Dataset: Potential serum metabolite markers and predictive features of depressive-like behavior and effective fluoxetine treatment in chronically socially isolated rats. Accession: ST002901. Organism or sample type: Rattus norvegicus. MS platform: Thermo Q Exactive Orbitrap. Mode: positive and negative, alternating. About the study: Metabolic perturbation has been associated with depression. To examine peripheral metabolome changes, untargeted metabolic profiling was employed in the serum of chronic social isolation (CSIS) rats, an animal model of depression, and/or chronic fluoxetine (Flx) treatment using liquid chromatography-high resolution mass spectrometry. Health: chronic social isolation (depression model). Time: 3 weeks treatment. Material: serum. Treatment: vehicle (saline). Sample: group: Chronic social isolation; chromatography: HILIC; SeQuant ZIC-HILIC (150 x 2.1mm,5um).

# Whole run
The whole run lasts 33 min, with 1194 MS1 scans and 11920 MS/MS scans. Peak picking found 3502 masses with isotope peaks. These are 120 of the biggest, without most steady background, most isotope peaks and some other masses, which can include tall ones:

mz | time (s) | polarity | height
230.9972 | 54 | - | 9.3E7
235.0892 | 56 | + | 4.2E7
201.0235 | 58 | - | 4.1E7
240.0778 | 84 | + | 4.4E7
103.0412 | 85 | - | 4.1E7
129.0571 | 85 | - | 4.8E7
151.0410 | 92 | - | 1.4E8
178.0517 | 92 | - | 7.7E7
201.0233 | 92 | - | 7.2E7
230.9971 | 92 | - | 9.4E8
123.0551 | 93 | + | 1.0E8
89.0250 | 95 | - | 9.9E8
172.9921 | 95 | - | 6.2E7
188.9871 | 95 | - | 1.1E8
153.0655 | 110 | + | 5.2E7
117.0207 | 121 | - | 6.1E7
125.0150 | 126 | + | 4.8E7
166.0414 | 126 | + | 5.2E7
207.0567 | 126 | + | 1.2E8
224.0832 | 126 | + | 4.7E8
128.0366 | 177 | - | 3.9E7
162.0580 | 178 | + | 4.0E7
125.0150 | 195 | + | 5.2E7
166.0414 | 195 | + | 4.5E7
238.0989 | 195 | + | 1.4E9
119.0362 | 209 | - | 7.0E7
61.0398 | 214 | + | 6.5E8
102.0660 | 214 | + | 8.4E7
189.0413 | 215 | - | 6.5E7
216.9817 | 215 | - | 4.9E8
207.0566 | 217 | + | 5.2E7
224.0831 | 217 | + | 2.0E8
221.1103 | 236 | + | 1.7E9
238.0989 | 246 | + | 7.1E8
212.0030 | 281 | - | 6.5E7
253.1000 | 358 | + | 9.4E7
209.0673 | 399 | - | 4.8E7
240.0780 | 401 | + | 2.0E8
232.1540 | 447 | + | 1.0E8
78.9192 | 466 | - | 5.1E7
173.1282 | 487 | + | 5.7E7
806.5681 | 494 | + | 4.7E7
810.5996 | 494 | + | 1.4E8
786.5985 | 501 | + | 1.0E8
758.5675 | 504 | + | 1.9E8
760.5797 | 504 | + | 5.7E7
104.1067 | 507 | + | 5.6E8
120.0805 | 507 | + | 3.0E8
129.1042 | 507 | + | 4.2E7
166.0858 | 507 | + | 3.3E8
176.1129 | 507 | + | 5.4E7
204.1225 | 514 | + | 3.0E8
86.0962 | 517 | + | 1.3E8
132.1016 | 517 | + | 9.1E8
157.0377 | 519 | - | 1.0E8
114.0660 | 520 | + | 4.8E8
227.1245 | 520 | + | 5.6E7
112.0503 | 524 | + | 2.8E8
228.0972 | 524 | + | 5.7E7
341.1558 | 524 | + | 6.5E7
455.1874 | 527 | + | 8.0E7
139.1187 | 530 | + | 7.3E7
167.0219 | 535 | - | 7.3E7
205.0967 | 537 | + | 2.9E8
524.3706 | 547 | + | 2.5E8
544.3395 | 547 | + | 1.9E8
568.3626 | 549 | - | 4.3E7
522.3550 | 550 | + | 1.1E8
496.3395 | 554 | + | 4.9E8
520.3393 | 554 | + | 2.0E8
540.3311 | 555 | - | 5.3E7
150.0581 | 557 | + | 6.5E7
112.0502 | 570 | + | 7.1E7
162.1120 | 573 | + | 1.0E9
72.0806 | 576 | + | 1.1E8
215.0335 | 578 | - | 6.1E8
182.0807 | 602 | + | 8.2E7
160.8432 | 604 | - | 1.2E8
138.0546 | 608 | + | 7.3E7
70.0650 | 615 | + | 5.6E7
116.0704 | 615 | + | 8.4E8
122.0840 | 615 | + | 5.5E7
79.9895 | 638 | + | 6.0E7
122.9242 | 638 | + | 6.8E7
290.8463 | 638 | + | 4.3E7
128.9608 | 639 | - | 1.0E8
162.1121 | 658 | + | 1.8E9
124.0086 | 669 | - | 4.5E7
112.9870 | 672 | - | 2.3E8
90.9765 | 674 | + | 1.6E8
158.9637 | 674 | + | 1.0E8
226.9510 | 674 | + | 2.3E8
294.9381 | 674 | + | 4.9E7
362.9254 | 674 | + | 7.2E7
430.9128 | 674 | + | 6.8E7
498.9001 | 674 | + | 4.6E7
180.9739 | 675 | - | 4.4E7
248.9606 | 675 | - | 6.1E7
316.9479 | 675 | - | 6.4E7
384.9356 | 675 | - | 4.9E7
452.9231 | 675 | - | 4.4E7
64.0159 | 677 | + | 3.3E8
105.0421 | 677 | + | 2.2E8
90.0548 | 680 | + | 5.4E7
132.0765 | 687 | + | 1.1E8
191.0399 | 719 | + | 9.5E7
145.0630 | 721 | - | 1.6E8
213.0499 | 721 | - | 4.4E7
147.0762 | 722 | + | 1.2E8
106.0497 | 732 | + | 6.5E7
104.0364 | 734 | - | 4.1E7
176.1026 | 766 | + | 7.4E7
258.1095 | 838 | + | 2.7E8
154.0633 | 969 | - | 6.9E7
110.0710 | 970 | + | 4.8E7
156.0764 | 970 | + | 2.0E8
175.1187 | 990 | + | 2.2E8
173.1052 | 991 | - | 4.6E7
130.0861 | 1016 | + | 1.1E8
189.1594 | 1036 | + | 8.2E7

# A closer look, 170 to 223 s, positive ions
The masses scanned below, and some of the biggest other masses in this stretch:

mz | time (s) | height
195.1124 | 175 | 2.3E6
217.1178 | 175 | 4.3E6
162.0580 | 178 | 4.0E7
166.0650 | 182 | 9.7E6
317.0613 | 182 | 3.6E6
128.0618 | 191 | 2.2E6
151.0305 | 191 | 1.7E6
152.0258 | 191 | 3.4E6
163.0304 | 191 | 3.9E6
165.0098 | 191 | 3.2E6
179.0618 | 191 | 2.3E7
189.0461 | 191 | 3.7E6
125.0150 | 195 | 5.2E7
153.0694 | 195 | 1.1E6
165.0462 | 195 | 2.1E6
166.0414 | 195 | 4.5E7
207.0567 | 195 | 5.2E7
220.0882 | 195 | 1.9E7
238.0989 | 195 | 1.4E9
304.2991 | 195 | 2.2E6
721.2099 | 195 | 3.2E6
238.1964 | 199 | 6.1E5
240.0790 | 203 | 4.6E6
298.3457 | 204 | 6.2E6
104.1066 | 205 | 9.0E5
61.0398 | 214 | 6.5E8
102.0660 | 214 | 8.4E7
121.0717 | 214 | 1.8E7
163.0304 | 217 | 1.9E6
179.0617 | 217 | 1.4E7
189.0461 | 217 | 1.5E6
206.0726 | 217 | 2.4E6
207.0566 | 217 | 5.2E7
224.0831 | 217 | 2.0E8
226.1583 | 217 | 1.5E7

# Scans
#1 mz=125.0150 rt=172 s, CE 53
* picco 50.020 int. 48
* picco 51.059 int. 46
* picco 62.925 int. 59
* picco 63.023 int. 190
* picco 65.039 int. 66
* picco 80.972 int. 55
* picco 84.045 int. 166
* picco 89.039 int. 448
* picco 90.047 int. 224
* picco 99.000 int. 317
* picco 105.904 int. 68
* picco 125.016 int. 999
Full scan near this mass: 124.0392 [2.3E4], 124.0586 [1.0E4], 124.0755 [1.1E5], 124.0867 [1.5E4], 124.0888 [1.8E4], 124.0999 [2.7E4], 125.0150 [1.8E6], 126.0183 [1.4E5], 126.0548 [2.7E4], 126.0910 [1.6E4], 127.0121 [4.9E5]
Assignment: Ion formula C7H6Cl+; adduct and structure open. Confidence 0.99.
Fragment ions:
63.023 C5H3+
65.039 C5H5+
89.039 C7H5+
90.047 C7H6+•
99.000 C5H4Cl+
125.016 precursor

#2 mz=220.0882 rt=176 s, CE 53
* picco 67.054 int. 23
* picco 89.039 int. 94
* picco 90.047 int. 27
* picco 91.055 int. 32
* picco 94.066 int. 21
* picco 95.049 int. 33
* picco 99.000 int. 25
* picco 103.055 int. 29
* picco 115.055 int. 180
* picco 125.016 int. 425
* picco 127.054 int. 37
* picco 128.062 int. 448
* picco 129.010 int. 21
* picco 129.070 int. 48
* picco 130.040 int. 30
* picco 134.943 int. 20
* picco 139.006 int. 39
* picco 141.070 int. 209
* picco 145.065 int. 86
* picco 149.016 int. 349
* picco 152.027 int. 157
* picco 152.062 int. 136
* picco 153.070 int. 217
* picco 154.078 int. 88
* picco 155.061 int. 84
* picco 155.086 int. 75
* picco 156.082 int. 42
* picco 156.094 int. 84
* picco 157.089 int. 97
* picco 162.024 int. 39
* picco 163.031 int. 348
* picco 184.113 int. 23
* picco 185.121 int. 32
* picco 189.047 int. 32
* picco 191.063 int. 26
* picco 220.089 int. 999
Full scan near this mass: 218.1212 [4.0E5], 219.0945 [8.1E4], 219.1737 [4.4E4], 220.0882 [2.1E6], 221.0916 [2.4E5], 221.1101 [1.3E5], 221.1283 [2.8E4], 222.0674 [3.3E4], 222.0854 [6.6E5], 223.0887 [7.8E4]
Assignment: Ion formula C13H15ClN+; adduct and structure open. Confidence 0.98.
Fragment ions:
67.054 C5H7+
89.039 C7H5+
91.055 C7H7+
94.066 C6H8N+
99.000 C5H4Cl+
103.055 C8H7+
115.055 C9H7+
125.016 C7H6Cl+
127.054 C10H7+
128.062 C10H8+•
129.070 C10H9+
141.070 C11H9+
149.016 C9H6Cl+
152.027 C8H7ClN+
154.078 C12H10+•
155.086 C12H11+
156.082 C11H10N+
156.094 C12H12+•
157.089 C11H11N+•
163.031 C10H8Cl+
184.113 C13H14N+
189.047 C12H10Cl+
191.063 C12H12Cl+
220.089 precursor

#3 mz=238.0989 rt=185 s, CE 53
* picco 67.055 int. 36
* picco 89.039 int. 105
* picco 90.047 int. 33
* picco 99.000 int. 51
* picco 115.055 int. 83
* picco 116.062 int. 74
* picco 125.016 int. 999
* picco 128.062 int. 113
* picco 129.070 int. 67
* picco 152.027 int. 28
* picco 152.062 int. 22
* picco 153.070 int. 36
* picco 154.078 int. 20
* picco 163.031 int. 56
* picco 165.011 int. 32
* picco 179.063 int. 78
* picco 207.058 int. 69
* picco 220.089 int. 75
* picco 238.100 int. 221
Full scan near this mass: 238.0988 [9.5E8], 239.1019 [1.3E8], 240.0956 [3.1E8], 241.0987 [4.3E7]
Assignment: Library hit: Ketamine; C13H16ClNO; [M+H]+; CNC1(c2ccccc2Cl)CCCCC1=O.
Fragment ions:
67.055 C5H7+
89.039 C7H5+
99.000 C5H4Cl+
115.055 C9H7+
125.016 C7H6Cl+ chlorobenzyl
128.062 C10H8+•
129.070 C10H9+
152.027 C8H7ClN+
163.031 C10H8Cl+
165.011 C9H6ClO+
238.100 precursor

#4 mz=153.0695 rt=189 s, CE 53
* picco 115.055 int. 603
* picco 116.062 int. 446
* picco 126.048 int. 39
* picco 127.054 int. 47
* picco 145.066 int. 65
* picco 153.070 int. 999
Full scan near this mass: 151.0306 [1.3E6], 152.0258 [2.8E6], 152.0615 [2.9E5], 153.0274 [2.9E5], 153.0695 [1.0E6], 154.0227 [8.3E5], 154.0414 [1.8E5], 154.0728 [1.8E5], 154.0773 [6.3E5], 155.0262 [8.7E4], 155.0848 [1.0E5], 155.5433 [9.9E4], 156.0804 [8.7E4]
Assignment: Ion formula probably C12H9+. Confidence 0.90.
Fragment ions:
115.055 C9H7+
127.054 C10H7+
153.070 precursor

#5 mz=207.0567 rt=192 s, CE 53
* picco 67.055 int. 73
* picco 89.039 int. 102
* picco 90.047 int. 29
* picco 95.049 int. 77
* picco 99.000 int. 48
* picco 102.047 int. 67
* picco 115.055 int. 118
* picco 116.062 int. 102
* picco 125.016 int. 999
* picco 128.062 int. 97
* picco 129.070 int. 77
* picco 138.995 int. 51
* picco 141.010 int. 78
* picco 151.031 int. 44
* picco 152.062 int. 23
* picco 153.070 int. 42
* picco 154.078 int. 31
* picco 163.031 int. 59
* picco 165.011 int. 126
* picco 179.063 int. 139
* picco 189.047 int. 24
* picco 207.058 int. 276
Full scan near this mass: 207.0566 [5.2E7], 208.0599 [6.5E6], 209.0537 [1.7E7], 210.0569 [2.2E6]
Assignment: Ion formula C12H12ClO+; adduct and structure open. Confidence 0.99.
Fragment ions:
67.055 C5H7+
89.039 C7H5+
95.049 C6H7O+
99.000 C5H4Cl+
115.055 C9H7+
116.062 C9H8+•
125.016 C7H6Cl+
129.070 C10H9+
138.995 C7H4ClO+
141.010 C7H6ClO+
151.031 C9H8Cl+
153.070 C12H9+
163.031 C10H8Cl+
165.011 C9H6ClO+
179.063 C11H12Cl+
207.058 precursor

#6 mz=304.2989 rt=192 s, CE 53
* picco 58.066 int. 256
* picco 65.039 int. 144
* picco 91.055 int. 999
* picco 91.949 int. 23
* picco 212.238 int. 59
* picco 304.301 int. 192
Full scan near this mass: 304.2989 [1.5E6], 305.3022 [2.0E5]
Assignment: Ion formula C21H38N+; adduct and structure open. Confidence 1.00. Likely class: Benzene and substituted derivatives.
Fragment ions:
58.066 C3H8N+
65.039 C5H5+
91.055 C7H7+
212.238 C14H30N+
304.301 precursor

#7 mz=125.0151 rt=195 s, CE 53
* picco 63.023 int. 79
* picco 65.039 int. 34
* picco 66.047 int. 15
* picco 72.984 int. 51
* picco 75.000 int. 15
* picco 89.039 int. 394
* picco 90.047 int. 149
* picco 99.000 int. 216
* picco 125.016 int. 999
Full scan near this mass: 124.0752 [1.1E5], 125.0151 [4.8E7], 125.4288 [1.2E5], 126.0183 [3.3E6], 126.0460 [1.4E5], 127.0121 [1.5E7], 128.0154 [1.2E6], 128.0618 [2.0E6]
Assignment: Comes out with scan 3, which has this ion among its fragments, so it may be a piece broken off in the ion source. From this scan alone: Ion formula C7H6Cl+; adduct and structure open. Confidence 0.99.
Fragment ions:
63.023 C5H3+
65.039 C5H5+
72.984 C3H2Cl+
89.039 C7H5+
90.047 C7H6+•
99.000 C5H4Cl+
125.016 precursor

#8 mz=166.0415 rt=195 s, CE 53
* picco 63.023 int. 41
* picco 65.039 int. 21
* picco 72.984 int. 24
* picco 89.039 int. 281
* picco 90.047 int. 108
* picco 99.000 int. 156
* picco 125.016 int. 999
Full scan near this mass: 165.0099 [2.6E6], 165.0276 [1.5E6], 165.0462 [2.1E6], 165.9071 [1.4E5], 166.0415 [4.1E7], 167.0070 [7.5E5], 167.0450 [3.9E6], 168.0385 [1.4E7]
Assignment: Ion formula C9H9ClN+; adduct and structure open. Confidence 0.99. Likely class: Benzene and substituted derivatives.
Fragment ions:
63.023 C5H3+
89.039 C7H5+
90.047 C7H6+•
99.000 C5H4Cl+
125.016 C7H6Cl+

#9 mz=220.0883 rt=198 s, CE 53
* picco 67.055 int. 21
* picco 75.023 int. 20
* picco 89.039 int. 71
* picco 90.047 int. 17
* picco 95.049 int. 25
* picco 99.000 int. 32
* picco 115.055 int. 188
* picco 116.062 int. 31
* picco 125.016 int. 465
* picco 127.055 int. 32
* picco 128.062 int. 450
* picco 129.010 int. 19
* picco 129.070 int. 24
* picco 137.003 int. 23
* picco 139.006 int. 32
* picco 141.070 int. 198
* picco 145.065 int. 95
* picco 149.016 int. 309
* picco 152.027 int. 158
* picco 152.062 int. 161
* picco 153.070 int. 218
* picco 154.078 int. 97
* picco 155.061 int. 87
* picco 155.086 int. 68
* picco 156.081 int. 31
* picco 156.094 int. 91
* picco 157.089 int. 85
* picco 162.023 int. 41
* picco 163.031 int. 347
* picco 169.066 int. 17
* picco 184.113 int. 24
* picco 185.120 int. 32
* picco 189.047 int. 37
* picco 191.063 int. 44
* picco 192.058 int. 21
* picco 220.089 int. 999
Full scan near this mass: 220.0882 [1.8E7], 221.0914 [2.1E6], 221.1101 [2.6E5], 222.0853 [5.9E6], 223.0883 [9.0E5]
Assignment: This mass peaks at the same time as that of scan 3, and the two masses fit one molecule, C13H16ClNO, as [M+H]+ there and [M+H-H2O]+ here. So this ion is probably C13H15ClN+.
Fragment ions:
67.055 C5H7+
89.039 C7H5+
99.000 C5H4Cl+
115.055 C9H7+
125.016 C7H6Cl+
127.055 C10H7+
128.062 C10H8+•
129.070 C10H9+
141.070 C11H9+
149.016 C9H6Cl+
152.027 C8H7ClN+
154.078 C12H10+•
155.086 C12H11+
156.094 C12H12+•
157.089 C11H11N+•
163.031 C10H8Cl+
184.113 C13H14N+
189.047 C12H10Cl+
191.063 C12H12Cl+
192.058 C11H11ClN+
220.089 precursor

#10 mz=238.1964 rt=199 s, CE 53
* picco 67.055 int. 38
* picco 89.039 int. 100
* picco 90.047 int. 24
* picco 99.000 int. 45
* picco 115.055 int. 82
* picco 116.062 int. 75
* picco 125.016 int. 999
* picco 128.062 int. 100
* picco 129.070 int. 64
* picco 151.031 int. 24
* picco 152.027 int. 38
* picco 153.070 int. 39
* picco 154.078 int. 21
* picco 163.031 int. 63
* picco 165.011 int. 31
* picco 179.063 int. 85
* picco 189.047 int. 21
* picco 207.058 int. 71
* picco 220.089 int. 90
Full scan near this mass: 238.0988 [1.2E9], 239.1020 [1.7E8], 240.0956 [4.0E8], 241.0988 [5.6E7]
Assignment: No formula scored well. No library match. The spectrum may be mixed.

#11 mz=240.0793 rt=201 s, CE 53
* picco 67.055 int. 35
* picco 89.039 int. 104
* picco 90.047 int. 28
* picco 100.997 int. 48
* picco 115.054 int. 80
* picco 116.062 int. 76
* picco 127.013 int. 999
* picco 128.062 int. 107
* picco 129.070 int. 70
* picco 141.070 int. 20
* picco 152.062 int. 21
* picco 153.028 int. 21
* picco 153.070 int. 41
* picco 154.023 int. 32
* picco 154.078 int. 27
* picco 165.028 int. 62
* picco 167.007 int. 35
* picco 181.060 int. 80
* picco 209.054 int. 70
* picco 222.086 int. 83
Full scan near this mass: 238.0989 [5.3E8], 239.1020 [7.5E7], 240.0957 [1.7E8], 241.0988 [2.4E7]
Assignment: No formula scored well. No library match. The spectrum may be mixed.

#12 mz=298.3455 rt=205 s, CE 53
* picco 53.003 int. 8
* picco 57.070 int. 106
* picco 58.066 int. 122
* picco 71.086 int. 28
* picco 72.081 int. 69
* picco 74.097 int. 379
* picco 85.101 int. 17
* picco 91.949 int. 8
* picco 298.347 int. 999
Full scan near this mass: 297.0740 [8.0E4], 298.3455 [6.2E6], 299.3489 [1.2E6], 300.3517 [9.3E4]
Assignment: Ion formula C20H44N+; adduct and structure open. Confidence 1.00.
Fragment ions:
57.070 C4H9+
58.066 C3H8N+
71.086 C5H11+
72.081 C4H10N+
74.097 C4H12N+
85.101 C6H13+
298.347 precursor

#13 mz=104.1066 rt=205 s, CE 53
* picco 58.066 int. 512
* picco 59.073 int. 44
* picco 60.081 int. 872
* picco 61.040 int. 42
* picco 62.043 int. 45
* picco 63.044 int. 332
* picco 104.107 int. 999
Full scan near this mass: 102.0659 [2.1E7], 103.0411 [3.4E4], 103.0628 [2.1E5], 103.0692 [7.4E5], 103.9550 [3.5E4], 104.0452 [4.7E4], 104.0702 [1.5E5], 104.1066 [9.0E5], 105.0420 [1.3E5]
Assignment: Best structure, with high confidence: Choline, C[N+](C)(C)CCO (C5H14NO, [M]+). Confidence 0.91.
Fragment ions:
58.066 C3H8N+ dimethyliminium
60.081 C3H10N+ protonated trimethylamine
104.107 precursor
Ranked candidates for C5H14NO [M]+:
Choline, C[N+](C)(C)CCO (91%)
none of these (9%)

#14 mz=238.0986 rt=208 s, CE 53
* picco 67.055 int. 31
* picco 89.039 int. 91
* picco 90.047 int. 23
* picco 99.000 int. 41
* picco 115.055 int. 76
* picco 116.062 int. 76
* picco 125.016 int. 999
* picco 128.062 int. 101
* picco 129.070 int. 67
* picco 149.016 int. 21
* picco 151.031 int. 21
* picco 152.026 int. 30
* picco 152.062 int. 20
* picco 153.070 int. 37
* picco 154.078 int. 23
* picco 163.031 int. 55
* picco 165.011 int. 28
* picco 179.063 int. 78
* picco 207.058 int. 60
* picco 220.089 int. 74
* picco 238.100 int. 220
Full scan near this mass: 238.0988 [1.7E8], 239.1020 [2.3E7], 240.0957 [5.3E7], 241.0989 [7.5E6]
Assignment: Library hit: Ketamine; C13H16ClNO; [M+H]+; c1cccc(Cl)c1C1(NC)CCCCC1=O.
Fragment ions:
67.055 C5H7+
89.039 C7H5+
99.000 C5H4Cl+
115.055 C9H7+
125.016 C7H6Cl+ chlorobenzyl
128.062 C10H8+•
129.070 C10H9+
149.016 C9H6Cl+
151.031 C9H8Cl+
152.026 C8H7ClN+
163.031 C10H8Cl+
165.011 C9H6ClO+
238.100 precursor

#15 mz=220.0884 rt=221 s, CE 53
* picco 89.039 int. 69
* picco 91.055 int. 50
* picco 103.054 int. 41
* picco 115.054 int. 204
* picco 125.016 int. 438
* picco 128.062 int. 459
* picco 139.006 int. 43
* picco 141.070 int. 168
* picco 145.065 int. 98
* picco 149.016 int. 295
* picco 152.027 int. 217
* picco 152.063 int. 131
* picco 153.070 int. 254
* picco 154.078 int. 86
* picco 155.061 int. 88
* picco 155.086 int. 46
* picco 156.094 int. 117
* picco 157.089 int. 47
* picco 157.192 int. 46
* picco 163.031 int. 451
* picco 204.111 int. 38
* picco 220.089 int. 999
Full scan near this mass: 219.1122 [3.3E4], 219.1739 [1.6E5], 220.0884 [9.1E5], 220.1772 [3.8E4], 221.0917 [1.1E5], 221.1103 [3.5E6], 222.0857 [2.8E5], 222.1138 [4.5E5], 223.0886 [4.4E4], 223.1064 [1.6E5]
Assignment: This mass peaks at the same time as that of scan 3, and the two masses fit one molecule, C13H16ClNO, as [M+H]+ there and [M+H-H2O]+ here. The ion is then C13H15ClN+.
Fragment ions:
89.039 C7H5+
91.055 C7H7+
103.054 C8H7+
115.054 C9H7+
125.016 C7H6Cl+
128.062 C10H8+•
141.070 C11H9+
149.016 C9H6Cl+
152.027 C8H7ClN+
154.078 C12H10+•
155.086 C12H11+
156.094 C12H12+•
157.089 C11H11N+•
163.031 C10H8Cl+
220.089 precursor

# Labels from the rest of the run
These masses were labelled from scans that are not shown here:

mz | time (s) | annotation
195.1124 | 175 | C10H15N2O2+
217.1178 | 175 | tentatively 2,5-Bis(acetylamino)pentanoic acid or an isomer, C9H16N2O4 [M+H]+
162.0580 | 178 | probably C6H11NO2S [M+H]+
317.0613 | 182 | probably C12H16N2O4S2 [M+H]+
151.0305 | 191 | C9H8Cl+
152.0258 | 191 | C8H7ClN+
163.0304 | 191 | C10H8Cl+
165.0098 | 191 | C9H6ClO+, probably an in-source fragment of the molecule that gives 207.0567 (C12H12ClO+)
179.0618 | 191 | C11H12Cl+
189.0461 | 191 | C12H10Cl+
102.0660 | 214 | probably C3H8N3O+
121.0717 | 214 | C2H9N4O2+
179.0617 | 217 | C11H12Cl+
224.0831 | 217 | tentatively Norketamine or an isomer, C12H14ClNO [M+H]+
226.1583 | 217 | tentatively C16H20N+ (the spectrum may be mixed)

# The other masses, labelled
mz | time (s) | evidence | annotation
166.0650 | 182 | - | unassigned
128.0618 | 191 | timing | probably an in-source fragment of the molecule that gives 238.0989 (putatively Ketamine)
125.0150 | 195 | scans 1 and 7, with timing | C7H6Cl+, probably an in-source fragment of the molecule that gives 238.0989 (putatively Ketamine)
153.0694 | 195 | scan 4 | tentatively C12H9+
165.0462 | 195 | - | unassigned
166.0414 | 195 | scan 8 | C9H9ClN+
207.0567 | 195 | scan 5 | C12H12ClO+
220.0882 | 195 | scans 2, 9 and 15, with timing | probably [M+H-H2O]+ of the molecule that gives 238.0989 (putatively Ketamine)
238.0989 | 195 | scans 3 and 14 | putatively Ketamine, C13H16ClNO [M+H]+
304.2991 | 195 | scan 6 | C21H38N+
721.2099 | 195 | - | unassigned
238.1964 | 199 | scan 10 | unassigned
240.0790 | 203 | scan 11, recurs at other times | unassigned (perhaps background, or a peak's tail)
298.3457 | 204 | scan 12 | C20H44N+
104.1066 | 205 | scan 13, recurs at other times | Choline, C5H14NO [M]+ (perhaps background, or a peak's tail)
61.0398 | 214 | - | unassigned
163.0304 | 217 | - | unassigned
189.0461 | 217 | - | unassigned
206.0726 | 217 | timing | probably [M+H-H2O]+ of the molecule that gives 224.0831 (tentatively Norketamine or an isomer)
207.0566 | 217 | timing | probably [M+H-NH3]+ of the molecule that gives 224.0831 (tentatively Norketamine or an isomer)

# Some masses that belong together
- At 195 s, 4 masses probably come from one molecule, putatively Ketamine (C13H16ClNO): 238.0989 [M+H]+, 220.0882 [M+H-H2O]+, 125.0150 fragment and 128.0618 fragment.
- At 217 s, 3 masses probably come from one molecule, tentatively Norketamine or an isomer (C12H14ClNO): 224.0831 [M+H]+, 206.0726 [M+H-H2O]+ and 207.0566 [M+H-NH3]+.